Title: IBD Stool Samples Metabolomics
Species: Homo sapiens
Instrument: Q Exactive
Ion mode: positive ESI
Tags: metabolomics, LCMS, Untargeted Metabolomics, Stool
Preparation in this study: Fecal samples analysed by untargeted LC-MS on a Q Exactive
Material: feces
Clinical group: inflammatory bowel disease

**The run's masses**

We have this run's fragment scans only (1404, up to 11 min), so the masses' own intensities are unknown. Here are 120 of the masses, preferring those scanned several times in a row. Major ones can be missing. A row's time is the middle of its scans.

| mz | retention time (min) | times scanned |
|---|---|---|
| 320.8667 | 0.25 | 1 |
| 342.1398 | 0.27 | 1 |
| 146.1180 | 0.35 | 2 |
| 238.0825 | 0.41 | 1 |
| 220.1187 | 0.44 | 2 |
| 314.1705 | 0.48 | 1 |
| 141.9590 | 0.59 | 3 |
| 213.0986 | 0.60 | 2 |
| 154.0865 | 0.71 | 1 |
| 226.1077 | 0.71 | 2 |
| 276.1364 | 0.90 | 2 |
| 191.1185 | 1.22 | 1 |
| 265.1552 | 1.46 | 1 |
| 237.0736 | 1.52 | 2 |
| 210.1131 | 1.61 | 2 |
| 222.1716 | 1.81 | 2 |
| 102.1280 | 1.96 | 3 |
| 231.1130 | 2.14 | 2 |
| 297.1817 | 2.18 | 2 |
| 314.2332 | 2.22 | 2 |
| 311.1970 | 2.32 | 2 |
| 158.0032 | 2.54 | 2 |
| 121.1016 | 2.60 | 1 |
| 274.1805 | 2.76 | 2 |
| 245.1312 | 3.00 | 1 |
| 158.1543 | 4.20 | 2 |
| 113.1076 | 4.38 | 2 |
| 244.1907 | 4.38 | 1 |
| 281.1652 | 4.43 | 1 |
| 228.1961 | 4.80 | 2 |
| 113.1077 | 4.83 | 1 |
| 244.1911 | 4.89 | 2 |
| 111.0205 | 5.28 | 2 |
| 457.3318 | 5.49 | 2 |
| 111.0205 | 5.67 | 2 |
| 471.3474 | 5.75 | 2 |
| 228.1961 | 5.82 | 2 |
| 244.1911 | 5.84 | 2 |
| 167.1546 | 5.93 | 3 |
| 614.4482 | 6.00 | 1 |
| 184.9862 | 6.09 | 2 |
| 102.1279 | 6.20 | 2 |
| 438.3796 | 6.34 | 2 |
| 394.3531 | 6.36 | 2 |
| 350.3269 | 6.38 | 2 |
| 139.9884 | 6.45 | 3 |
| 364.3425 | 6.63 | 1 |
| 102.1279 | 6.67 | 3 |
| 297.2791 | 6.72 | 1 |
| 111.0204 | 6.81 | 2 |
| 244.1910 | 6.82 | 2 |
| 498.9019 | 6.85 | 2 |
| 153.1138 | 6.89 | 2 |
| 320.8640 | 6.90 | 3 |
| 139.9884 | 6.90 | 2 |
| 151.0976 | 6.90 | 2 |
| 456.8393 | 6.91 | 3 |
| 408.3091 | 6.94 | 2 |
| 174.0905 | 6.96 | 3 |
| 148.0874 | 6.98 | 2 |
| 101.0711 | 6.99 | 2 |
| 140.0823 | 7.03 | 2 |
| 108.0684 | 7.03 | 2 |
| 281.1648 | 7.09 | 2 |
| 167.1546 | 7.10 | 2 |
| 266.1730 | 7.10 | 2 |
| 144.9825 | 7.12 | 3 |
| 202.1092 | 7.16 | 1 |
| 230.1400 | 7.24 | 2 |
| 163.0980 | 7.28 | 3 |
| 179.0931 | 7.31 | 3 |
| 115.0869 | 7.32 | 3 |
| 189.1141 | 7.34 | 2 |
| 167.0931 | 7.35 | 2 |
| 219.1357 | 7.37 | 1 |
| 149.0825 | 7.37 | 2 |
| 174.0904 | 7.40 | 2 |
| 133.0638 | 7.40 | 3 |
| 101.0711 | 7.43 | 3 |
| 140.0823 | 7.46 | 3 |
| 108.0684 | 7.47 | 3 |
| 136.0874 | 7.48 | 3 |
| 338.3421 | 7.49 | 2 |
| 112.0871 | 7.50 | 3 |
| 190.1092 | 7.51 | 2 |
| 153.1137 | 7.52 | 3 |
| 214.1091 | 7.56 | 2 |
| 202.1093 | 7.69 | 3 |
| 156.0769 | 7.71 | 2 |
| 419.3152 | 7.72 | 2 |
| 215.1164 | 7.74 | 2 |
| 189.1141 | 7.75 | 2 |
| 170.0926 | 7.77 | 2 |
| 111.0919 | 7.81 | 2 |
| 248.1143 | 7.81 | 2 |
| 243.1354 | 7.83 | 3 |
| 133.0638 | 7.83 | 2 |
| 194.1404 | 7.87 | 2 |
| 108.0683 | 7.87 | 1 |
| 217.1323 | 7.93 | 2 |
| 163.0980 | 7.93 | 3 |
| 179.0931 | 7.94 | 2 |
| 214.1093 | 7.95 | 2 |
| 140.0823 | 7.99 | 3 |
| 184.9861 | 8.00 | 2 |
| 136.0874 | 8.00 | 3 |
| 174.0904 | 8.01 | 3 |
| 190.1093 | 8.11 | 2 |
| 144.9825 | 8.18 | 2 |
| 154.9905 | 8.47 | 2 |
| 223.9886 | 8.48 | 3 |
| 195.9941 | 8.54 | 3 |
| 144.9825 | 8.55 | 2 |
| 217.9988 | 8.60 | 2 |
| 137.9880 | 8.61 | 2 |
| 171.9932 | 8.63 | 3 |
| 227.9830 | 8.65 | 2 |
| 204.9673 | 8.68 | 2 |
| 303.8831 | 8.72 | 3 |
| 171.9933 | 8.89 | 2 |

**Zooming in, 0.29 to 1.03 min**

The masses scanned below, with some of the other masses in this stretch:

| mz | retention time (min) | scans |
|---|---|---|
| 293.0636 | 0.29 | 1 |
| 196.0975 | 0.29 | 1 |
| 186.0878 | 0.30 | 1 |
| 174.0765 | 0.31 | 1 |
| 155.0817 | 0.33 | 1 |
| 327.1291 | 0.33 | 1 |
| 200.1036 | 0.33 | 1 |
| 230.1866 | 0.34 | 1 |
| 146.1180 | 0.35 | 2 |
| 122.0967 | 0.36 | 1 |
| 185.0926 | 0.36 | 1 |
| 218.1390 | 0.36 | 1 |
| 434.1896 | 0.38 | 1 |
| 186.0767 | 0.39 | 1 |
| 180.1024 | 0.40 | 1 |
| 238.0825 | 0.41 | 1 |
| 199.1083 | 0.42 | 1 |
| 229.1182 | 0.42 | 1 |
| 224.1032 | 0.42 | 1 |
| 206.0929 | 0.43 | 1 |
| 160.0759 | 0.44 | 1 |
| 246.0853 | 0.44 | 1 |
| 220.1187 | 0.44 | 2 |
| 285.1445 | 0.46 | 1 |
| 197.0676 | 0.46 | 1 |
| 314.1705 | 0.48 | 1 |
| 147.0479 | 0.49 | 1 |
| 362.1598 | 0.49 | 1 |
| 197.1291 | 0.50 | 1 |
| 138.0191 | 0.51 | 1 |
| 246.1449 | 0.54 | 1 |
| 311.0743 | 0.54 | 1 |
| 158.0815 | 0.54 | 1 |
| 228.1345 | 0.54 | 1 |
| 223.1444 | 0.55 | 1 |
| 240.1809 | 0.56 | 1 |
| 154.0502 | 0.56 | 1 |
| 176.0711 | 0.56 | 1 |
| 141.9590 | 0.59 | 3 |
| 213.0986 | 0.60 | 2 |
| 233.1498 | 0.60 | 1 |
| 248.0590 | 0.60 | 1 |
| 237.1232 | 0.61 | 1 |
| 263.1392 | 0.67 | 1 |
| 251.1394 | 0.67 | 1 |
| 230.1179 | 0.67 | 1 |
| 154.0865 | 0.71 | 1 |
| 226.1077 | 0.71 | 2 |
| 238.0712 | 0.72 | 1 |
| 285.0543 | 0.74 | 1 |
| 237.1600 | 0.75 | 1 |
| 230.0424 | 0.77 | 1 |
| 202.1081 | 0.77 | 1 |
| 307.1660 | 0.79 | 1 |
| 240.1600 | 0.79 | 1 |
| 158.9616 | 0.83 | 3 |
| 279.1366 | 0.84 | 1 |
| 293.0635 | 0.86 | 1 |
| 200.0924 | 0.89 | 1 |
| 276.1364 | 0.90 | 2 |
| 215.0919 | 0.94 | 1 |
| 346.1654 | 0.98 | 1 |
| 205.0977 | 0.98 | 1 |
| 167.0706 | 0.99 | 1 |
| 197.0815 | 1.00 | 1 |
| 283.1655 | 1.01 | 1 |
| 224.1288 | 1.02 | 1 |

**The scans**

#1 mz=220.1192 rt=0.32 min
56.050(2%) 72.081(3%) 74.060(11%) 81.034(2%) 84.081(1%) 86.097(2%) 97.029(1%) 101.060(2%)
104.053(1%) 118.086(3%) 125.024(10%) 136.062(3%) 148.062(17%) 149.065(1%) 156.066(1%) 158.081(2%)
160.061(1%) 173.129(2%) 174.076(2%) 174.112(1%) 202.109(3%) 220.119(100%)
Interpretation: Likely Zeatin, CC(=CCNc1nc[nH]c2ncnc1-2)CO (C10H13N5O, [M+H]+). Estimated probability 0.81. Likely class: Imidazopyrimidines.
Possible structures for C10H13N5O [M+H]+ (probability):
- Zeatin, CC(=CCNc1nc[nH]c2ncnc1-2)CO 81%
- other 19%
Fragment ions:
- m/z 56.050 C3H6N+
- m/z 72.081 C4H10N+
- m/z 74.060 C3H8NO+
- m/z 81.034 C5H5O+
- m/z 84.081 C5H10N+
- m/z 136.062 C5H6N5+ protonated adenine
- m/z 148.062 C6H6N5+ from *CNc1nc[nH]c2ncnc1-2
- m/z 160.061 C7H6N5+
- m/z 202.109 C10H12N5+
- m/z 220.119 C10H14N5O+ (precursor)

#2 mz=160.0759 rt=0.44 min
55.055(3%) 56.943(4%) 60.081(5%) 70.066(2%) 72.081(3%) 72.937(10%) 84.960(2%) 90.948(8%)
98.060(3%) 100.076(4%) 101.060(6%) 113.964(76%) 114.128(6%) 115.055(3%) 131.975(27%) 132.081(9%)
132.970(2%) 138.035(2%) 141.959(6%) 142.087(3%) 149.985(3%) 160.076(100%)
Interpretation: The ion is C10H10NO+. This scan alone may not settle the call.

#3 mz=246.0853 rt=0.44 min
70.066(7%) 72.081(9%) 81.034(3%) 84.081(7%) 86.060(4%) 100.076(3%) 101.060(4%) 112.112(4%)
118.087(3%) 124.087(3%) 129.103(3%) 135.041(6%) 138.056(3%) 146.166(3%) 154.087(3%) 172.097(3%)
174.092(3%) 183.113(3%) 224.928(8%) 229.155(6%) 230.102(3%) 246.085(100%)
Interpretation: Likely formula C10H13N3O3 ([M+Na]+, ion C10H13N3NaO3+). Another ion of the same compound would help confirm this. Estimated probability 0.76.
Fragment ions:
- m/z 70.066 C4H8N+
- m/z 72.081 C4H10N+
- m/z 81.034 C5H5O+
- m/z 84.081 C5H10N+
- m/z 86.060 C4H8NO+
- m/z 100.076 C5H10NO+
- m/z 101.060 C5H9O2+
- m/z 124.087 C6H10N3+
- m/z 138.056 C7H8NO2+
- m/z 154.087 C8H12NO2+
- m/z 172.097 C9H13N2Na+•
- m/z 246.085 C10H13N3NaO3+ (precursor)

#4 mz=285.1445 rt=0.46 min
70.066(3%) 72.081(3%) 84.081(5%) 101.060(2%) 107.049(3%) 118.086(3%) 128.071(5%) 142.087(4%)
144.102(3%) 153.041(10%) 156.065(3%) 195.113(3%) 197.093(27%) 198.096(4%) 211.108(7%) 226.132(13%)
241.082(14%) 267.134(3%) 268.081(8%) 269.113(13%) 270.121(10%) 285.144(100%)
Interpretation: Tentatively Palythene, CC=CN=C1CC(O)(CO)CC(NCC(=O)O)=C1OC (C13H20N2O5, [M+H]+). Estimated probability 0.69.
Possible structures for C13H20N2O5 [M+H]+ (probability):
- Palythene, CC=CN=C1CC(O)(CO)CC(NCC(=O)O)=C1OC 69%
- COC1=C(NCC(=O)O)CCCCCC1=NCC(=O)O 4%
- other 27%
Fragment ions:
- m/z 70.066 C4H8N+
- m/z 72.081 C4H10N+
- m/z 84.081 C5H10N+
- m/z 101.060 C5H9O2+
- m/z 107.049 C7H7O+
- m/z 118.086 C5H12NO2+
- m/z 128.071 C6H10NO2+
- m/z 142.087 C7H12NO2+
- m/z 144.102 C7H14NO2+
- m/z 156.065 C7H10NO3+
- m/z 195.113 C10H15N2O2+
- m/z 197.093 C9H13N2O3+
- m/z 211.108 C10H15N2O3+
- m/z 226.132 C11H18N2O3+•
- m/z 241.082 C10H13N2O5+
- m/z 267.134 C13H19N2O4+
- m/z 269.113 C12H17N2O5+
- m/z 270.121 C12H18N2O5+•
- m/z 285.144 C13H21N2O5+ (precursor)

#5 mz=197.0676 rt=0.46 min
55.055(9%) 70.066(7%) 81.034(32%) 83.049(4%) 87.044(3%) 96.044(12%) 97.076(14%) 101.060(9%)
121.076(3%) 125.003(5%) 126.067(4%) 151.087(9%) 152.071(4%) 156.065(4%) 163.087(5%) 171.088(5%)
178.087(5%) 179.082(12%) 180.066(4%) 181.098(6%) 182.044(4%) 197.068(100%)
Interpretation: Fragments with one fitting formula: 152.071 C8H10NO2+, 126.067 C5H8N3O+, 121.076 C7H9N2+, 101.060 C5H9O2+, 97.076 C5H9N2+, 96.044 C5H6NO+, 87.044 C4H7O2+, 81.034 C5H5O+, 70.066 C4H8N+, 55.055 C4H7+.

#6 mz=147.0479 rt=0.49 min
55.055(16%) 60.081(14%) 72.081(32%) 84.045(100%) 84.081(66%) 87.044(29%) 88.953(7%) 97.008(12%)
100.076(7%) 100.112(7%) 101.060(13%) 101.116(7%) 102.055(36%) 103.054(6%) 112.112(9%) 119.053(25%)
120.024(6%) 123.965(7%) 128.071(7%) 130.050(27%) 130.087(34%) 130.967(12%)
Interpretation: Precursor loses CO to 119.053. Fragments with one fitting formula: 101.060 C5H9O2+, 87.044 C4H7O2+, 84.045 C4H6NO+, 55.055 C4H7+.

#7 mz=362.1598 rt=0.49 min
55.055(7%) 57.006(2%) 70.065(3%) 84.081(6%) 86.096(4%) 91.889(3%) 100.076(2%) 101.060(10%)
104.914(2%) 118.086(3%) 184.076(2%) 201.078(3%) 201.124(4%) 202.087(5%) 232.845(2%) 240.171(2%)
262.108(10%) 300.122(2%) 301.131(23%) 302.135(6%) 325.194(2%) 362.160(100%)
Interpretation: Likely formula C19H23NO6 ([M+H]+, ion C19H24NO6+). This scan alone may not settle the call. Estimated probability 0.80.
Possible structures for C19H23NO6 [M+H]+ (probability):
- O=C1CCC2(O)C3Cc4ccc(O)c5c4C2(CCN3CC(O)CO)C1O5 (in silico) 14%
- other 86%
Fragment ions:
- m/z 55.055 C4H7+
- m/z 70.065 C4H8N+
- m/z 84.081 C5H10N+
- m/z 86.096 C5H12N+
- m/z 100.076 C5H10NO+
- m/z 101.060 C5H9O2+
- m/z 118.086 C5H12NO2+
- m/z 184.076 C12H10NO+
- m/z 201.078 C12H11NO2+•
- m/z 202.087 C12H12NO2+
- m/z 262.108 C14H16NO4+
- m/z 301.131 C17H19NO4+•
- m/z 362.160 C19H24NO6+ (precursor)

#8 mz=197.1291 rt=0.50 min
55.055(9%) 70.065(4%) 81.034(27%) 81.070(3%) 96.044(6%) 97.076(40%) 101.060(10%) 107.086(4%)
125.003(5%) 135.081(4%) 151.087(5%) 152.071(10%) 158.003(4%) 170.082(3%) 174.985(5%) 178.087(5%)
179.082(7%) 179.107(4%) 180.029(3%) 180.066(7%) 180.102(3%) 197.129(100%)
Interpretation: Ion formula probably C10H17N2O2+. Estimated probability 0.59.
Fragment ions:
- m/z 55.055 C4H7+
- m/z 70.065 C4H8N+
- m/z 81.034 C5H5O+
- m/z 81.070 C6H9+
- m/z 96.044 C5H6NO+
- m/z 97.076 C5H9N2+
- m/z 101.060 C5H9O2+
- m/z 107.086 C8H11+
- m/z 135.081 C9H11O+
- m/z 151.087 C8H11N2O+
- m/z 152.071 C8H10NO2+
- m/z 180.102 C10H14NO2+
- m/z 197.129 C10H17N2O2+ (precursor)

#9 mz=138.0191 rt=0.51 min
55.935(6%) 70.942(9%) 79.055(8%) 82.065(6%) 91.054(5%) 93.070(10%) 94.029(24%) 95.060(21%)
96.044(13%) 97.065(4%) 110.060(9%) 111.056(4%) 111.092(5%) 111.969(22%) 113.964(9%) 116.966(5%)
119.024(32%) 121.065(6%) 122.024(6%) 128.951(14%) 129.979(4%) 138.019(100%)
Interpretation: Precursor loses CO2 to 94.029. Fragments with one fitting formula: 94.029 C5H4NO+.

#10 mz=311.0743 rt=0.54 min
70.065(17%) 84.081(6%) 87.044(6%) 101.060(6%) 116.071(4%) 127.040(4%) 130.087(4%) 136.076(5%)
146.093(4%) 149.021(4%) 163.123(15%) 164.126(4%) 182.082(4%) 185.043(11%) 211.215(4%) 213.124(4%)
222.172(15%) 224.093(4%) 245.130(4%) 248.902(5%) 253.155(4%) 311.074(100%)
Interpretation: Precursor loses C6H10O5 to 149.021. Fragments with one fitting formula: 146.093 C5H12N3O2+, 136.076 C8H10NO+, 130.087 C6H12NO2+, 127.040 C6H7O3+, 116.071 C5H10NO2+, 101.060 C5H9O2+, 87.044 C4H7O2+, 84.081 C5H10N+, 70.065 C4H8N+.

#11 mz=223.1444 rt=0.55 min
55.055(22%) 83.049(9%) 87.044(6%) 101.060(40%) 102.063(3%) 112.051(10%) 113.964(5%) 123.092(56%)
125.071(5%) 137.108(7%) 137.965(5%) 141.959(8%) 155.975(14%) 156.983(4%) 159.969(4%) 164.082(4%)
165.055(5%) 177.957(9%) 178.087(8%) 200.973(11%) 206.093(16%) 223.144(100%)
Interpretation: Ion formula probably C12H19N2O2+. Estimated probability 0.81.
Fragment ions:
- m/z 55.055 C4H7+
- m/z 83.049 C5H7O+
- m/z 87.044 C4H7O2+
- m/z 101.060 C5H9O2+
- m/z 123.092 C7H11N2+
- m/z 125.071 C6H9N2O+
- m/z 137.108 C8H13N2+
- m/z 178.087 C10H12NO2+
- m/z 223.144 C12H19N2O2+ (precursor)

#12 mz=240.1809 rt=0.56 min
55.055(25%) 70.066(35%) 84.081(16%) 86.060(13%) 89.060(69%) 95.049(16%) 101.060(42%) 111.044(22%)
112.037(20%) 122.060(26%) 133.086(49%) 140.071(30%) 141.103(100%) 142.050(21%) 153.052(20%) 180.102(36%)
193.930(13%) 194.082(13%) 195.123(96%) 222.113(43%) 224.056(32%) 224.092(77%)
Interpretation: Ion formula probably C10H26NO5+. The call may need more than this one scan.

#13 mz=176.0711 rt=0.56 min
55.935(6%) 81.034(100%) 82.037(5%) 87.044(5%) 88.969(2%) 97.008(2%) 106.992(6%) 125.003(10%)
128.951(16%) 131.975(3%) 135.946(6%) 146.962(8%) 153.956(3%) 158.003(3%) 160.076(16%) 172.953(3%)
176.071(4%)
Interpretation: Ion formula probably C10H10NO2+. Estimated probability 0.50.
Fragment ions:
- m/z 81.034 C5H5O+
- m/z 87.044 C4H7O2+
- m/z 176.071 C10H10NO2+ (precursor)

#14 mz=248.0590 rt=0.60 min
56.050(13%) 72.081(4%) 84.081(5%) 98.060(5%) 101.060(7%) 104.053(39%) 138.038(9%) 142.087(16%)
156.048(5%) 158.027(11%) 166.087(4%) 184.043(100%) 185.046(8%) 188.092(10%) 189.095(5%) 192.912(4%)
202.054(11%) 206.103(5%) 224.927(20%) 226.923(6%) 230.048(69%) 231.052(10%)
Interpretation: Likely formula C9H13NO5S ([M+H]+, ion C9H14NO5S+). Estimated probability 0.87. Likely class: Carboxylic acids and derivatives.
Possible structures for C9H13NO5S [M+H]+ (probability):
- CSCCC(NC(=O)C=CC(=O)O)C(=O)O 33%
- C=C(C(=O)O)C(=O)NC(CCSC)C(=O)O (in silico) 4%
- other 63%
Fragment ions:
- m/z 56.050 C3H6N+
- m/z 72.081 C4H10N+
- m/z 84.081 C5H10N+
- m/z 98.060 C5H8NO+
- m/z 101.060 C5H9O2+
- m/z 104.053 C4H10NS+
- m/z 138.038 C7H8NS+
- m/z 142.087 C7H12NO2+
- m/z 156.048 C7H10NOS+
- m/z 158.027 C6H8NO2S+
- m/z 166.087 C9H12NO2+
- m/z 184.043 C8H10NO2S+
- m/z 188.092 C8H14NO4+
- m/z 202.054 C8H12NO3S+
- m/z 230.048 C9H12NO4S+

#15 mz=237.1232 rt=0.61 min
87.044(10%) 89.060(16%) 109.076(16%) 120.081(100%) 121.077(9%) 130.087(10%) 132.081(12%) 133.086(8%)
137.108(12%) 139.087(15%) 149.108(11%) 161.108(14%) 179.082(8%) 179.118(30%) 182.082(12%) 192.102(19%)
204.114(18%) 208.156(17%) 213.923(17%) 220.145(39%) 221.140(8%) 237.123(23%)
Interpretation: Likely formula C12H16N2O3 ([M+H]+, ion C12H17N2O3+). This scan alone may not settle the call. Estimated probability 0.88.
Fragment ions:
- m/z 87.044 C4H7O2+
- m/z 109.076 C6H9N2+
- m/z 120.081 C8H10N+
- m/z 121.077 C7H9N2+
- m/z 130.087 C6H12NO2+
- m/z 132.081 C9H10N+
- m/z 137.108 C8H13N2+
- m/z 139.087 C7H11N2O+
- m/z 149.108 C9H13N2+
- m/z 161.108 C10H13N2+
- m/z 179.082 C9H11N2O2+
- m/z 179.118 C10H15N2O+
- m/z 182.082 C9H12NO3+
- m/z 192.102 C11H14NO2+
- m/z 237.123 C12H17N2O3+ (precursor)

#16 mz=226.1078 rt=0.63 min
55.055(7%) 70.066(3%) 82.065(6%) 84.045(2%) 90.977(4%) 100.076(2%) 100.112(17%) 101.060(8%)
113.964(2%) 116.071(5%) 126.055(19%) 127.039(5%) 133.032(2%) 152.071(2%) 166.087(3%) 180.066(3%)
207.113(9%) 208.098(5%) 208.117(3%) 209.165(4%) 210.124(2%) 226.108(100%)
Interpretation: Likely formula C11H15NO4 ([M+H]+, ion C11H16NO4+). Estimated probability 0.88.
Fragment ions:
- m/z 55.055 C4H7+
- m/z 70.066 C4H8N+
- m/z 82.065 C5H8N+
- m/z 84.045 C4H6NO+
- m/z 100.076 C5H10NO+
- m/z 101.060 C5H9O2+
- m/z 116.071 C5H10NO2+
- m/z 126.055 C6H8NO2+
- m/z 127.039 C6H7O3+
- m/z 152.071 C8H10NO2+
- m/z 166.087 C9H12NO2+
- m/z 180.066 C9H10NO3+
- m/z 208.098 C11H14NO3+
- m/z 226.108 C11H16NO4+ (precursor)

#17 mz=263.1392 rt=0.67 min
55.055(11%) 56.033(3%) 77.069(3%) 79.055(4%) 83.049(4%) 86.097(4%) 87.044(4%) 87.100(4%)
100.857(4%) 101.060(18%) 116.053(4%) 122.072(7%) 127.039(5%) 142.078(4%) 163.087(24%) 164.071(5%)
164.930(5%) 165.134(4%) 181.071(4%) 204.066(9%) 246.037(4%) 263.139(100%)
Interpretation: Ion formula probably C14H19N2O3+. Estimated probability 0.61.
Fragment ions:
- m/z 55.055 C4H7+
- m/z 79.055 C6H7+
- m/z 83.049 C5H7O+
- m/z 86.097 C5H12N+
- m/z 87.044 C4H7O2+
- m/z 101.060 C5H9O2+
- m/z 127.039 C6H7O3+
- m/z 142.078 C11H10+•
- m/z 163.087 C9H11N2O+
- m/z 164.071 C9H10NO2+
- m/z 204.066 C11H10NO3+
- m/z 263.139 C14H19N2O3+ (precursor)

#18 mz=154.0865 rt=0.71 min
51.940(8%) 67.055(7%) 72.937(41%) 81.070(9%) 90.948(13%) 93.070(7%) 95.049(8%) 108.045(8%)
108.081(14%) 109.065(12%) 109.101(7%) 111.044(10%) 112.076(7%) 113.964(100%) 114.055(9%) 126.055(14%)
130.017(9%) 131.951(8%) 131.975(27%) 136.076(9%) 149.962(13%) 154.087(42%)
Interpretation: The ion is C8H12NO2+. This scan alone may not settle the call.

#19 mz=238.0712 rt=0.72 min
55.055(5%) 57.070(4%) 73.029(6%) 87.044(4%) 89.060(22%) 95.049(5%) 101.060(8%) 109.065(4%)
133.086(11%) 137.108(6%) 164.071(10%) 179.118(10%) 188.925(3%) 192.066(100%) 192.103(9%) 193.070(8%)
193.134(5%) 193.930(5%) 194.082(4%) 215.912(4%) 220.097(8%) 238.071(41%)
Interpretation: Likely formula C11H11NO5 ([M+H]+, ion C11H12NO5+). Estimated probability 0.89.
Fragment ions:
- m/z 55.055 C4H7+
- m/z 73.029 C3H5O2+
- m/z 87.044 C4H7O2+
- m/z 95.049 C6H7O+
- m/z 101.060 C5H9O2+
- m/z 164.071 C9H10NO2+
- m/z 192.066 C10H10NO3+
- m/z 194.082 C10H12NO3+
- m/z 238.071 C11H12NO5+ (precursor)

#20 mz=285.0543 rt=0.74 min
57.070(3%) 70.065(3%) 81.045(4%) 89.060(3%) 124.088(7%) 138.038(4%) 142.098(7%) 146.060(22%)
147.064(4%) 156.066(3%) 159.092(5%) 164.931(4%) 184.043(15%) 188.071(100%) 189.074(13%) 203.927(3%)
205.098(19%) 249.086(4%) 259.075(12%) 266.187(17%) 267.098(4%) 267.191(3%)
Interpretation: Tentatively 3-(1H-indol-3-yl)-2-(sulfoamino)propanoic acid, O=C(O)C(Cc1c[nH]c2ccccc12)NS(=O)(=O)O (C11H12N2O5S, [M+H]+). Estimated probability 0.66.
Possible structures for C11H12N2O5S [M+H]+ (probability):
- 3-(1H-indol-3-yl)-2-(sulfoamino)propanoic acid, O=C(O)C(Cc1c[nH]c2ccccc12)NS(=O)(=O)O 66%
- other 34%
Fragment ions:
- m/z 138.038 C7H8NS+
- m/z 146.060 C9H8NO+
- m/z 159.092 C10H11N2+
- m/z 184.043 C8H10NO2S+
- m/z 188.071 C11H10NO2+
- m/z 205.098 C11H13N2O2+

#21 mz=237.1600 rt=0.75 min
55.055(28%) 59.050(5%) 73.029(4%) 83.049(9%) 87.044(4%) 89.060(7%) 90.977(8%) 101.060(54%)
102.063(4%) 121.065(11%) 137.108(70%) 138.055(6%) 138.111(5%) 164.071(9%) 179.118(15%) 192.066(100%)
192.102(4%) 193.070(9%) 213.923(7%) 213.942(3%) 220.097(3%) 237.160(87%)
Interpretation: The ion is C13H21N2O2+. This scan alone may not settle the call. Estimated probability 0.97.
Fragment ions:
- m/z 55.055 C4H7+
- m/z 59.050 C3H7O+
- m/z 83.049 C5H7O+
- m/z 101.060 C5H9O2+
- m/z 121.065 C8H9O+
- m/z 137.108 C8H13N2+
- m/z 138.055 C7H8NO2+
- m/z 164.071 C9H10NO2+
- m/z 179.118 C10H15N2O+
- m/z 192.102 C11H14NO2+
- m/z 237.160 C13H21N2O2+ (precursor)

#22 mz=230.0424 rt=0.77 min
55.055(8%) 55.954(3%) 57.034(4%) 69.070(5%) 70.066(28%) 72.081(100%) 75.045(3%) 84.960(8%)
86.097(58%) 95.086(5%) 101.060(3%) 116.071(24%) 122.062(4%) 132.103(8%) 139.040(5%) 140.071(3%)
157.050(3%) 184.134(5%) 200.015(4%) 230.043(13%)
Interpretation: Fragments with one fitting formula: 139.040 C7H7O3+, 116.071 C5H10NO2+, 72.081 C4H10N+, 70.066 C4H8N+, 55.055 C4H7+. Ranked ion formulas (unconfirmed): C5H13NO7P+ 0.30; C7H13KNO5+ 0.11.

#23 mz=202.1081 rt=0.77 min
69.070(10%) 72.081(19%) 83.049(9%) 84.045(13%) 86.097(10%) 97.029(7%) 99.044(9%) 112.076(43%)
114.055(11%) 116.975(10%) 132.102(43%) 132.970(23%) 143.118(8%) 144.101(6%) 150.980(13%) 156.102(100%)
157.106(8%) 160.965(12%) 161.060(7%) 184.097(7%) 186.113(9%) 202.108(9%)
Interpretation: Likely formula C9H15NO4 ([M+H]+, ion C9H16NO4+). Estimated probability 0.81. Likely class: Carboxylic acids and derivatives.
Fragment ions:
- m/z 69.070 C5H9+
- m/z 72.081 C4H10N+
- m/z 83.049 C5H7O+
- m/z 84.045 C4H6NO+
- m/z 86.097 C5H12N+
- m/z 97.029 C5H5O2+
- m/z 99.044 C5H7O2+
- m/z 112.076 C6H10NO+
- m/z 114.055 C5H8NO2+
- m/z 132.102 C6H14NO2+
- m/z 144.101 C7H14NO2+
- m/z 156.102 C8H14NO2+
- m/z 184.097 C9H14NO3+
- m/z 202.108 C9H16NO4+ (precursor)

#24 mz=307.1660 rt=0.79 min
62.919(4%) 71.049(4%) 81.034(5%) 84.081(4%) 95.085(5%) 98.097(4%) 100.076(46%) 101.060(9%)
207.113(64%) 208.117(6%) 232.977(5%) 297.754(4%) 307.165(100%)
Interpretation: Ion formula probably C16H23N2O4+. Another ion of the same compound would help confirm this. Estimated probability 0.68.
Fragment ions:
- m/z 71.049 C4H7O+
- m/z 81.034 C5H5O+
- m/z 84.081 C5H10N+
- m/z 95.085 C7H11+
- m/z 98.097 C6H12N+
- m/z 100.076 C5H10NO+
- m/z 101.060 C5H9O2+
- m/z 207.113 C11H15N2O2+
- m/z 307.165 C16H23N2O4+ (precursor)

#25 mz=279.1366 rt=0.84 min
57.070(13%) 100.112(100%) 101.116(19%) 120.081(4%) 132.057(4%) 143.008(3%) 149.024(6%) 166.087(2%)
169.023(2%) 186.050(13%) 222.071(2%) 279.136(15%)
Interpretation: Fragments with one fitting formula: 100.112 C6H14N+, 57.070 C4H9+.

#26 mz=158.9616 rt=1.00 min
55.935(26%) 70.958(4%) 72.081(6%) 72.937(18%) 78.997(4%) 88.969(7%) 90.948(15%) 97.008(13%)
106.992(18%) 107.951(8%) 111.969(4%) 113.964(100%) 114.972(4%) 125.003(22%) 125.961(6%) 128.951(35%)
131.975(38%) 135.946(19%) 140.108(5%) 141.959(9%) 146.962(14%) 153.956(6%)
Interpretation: Likely salt cluster ion. Estimated probability 0.80.

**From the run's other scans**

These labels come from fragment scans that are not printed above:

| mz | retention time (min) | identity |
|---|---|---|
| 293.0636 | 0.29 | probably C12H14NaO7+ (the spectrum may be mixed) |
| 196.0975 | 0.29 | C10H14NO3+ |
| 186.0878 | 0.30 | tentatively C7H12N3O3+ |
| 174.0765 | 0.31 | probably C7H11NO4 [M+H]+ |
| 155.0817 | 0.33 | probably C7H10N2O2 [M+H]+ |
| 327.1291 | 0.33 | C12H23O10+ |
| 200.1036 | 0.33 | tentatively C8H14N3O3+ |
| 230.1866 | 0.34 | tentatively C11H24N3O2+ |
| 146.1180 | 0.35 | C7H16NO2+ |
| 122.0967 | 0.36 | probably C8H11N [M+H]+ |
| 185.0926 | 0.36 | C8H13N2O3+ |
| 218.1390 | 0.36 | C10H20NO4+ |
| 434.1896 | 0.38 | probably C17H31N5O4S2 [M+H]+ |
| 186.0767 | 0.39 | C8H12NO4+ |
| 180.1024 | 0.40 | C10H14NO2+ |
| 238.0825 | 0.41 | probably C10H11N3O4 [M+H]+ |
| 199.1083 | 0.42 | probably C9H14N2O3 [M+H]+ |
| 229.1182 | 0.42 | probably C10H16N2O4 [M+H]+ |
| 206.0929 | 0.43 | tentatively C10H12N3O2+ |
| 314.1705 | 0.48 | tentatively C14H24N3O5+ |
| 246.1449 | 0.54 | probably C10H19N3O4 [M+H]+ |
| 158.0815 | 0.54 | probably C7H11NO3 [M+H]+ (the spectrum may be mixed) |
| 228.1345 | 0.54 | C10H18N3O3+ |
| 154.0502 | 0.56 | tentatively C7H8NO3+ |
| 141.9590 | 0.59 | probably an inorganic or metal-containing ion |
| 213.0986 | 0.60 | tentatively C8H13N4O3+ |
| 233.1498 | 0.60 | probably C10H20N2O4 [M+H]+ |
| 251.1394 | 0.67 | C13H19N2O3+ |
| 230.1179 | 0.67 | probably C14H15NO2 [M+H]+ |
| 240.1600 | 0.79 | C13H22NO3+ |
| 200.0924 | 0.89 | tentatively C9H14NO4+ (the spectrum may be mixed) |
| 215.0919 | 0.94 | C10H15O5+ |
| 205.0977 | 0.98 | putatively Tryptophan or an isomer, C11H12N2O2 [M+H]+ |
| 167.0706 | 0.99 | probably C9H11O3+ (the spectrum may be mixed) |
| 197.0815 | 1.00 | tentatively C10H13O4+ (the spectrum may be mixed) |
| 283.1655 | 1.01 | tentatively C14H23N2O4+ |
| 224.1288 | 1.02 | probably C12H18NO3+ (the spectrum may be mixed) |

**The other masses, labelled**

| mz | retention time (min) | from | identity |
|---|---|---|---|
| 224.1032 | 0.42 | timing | probably [M+H]+ of the molecule that gives 246.0853 (C10H13N3O3) |
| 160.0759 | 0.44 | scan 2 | probably C10H10NO+ |
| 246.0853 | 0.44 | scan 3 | probably C10H13N3O3 [M+Na]+ |
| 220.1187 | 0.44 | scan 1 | likely Zeatin, C10H13N5O [M+H]+ |
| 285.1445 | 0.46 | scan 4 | tentatively Palythene, C13H20N2O5 [M+H]+ |
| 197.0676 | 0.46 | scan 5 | unlabelled |
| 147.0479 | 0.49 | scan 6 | unlabelled |
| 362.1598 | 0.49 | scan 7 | probably C19H23NO6 [M+H]+ |
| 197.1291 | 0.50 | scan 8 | tentatively C10H17N2O2+ |
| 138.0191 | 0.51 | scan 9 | unlabelled |
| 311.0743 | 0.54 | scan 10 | unlabelled |
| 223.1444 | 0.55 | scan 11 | tentatively C12H19N2O2+ |
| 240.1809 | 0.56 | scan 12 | tentatively C10H26NO5+ |
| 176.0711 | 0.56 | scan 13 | tentatively C10H10NO2+ |
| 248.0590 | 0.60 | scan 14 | probably C9H13NO5S [M+H]+ |
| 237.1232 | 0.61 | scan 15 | probably C12H16N2O3 [M+H]+ |
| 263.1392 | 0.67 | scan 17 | tentatively C14H19N2O3+ |
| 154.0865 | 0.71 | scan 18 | probably C8H12NO2+ |
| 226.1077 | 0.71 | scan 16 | probably C11H15NO4 [M+H]+ |
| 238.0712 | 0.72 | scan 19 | probably C11H11NO5 [M+H]+ |
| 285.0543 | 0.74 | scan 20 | tentatively 3-(1H-indol-3-yl)-2-(sulfoamino)propanoic acid, C11H12N2O5S [M+H]+ |
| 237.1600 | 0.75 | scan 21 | probably C13H21N2O2+ |
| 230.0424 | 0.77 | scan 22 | unlabelled |
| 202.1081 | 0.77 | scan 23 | probably C9H15NO4 [M+H]+ |
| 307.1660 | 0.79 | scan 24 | tentatively C16H23N2O4+ |
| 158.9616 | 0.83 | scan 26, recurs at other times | probably a salt cluster ion (perhaps background, or a peak's tail) |
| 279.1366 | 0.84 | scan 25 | unlabelled |
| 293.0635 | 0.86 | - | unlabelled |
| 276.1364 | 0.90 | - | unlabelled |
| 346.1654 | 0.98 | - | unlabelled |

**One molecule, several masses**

- At 0.44 min, 2 masses probably come from one molecule, C10H13N3O3: 246.0853 [M+Na]+ and 224.1032 [M+H]+.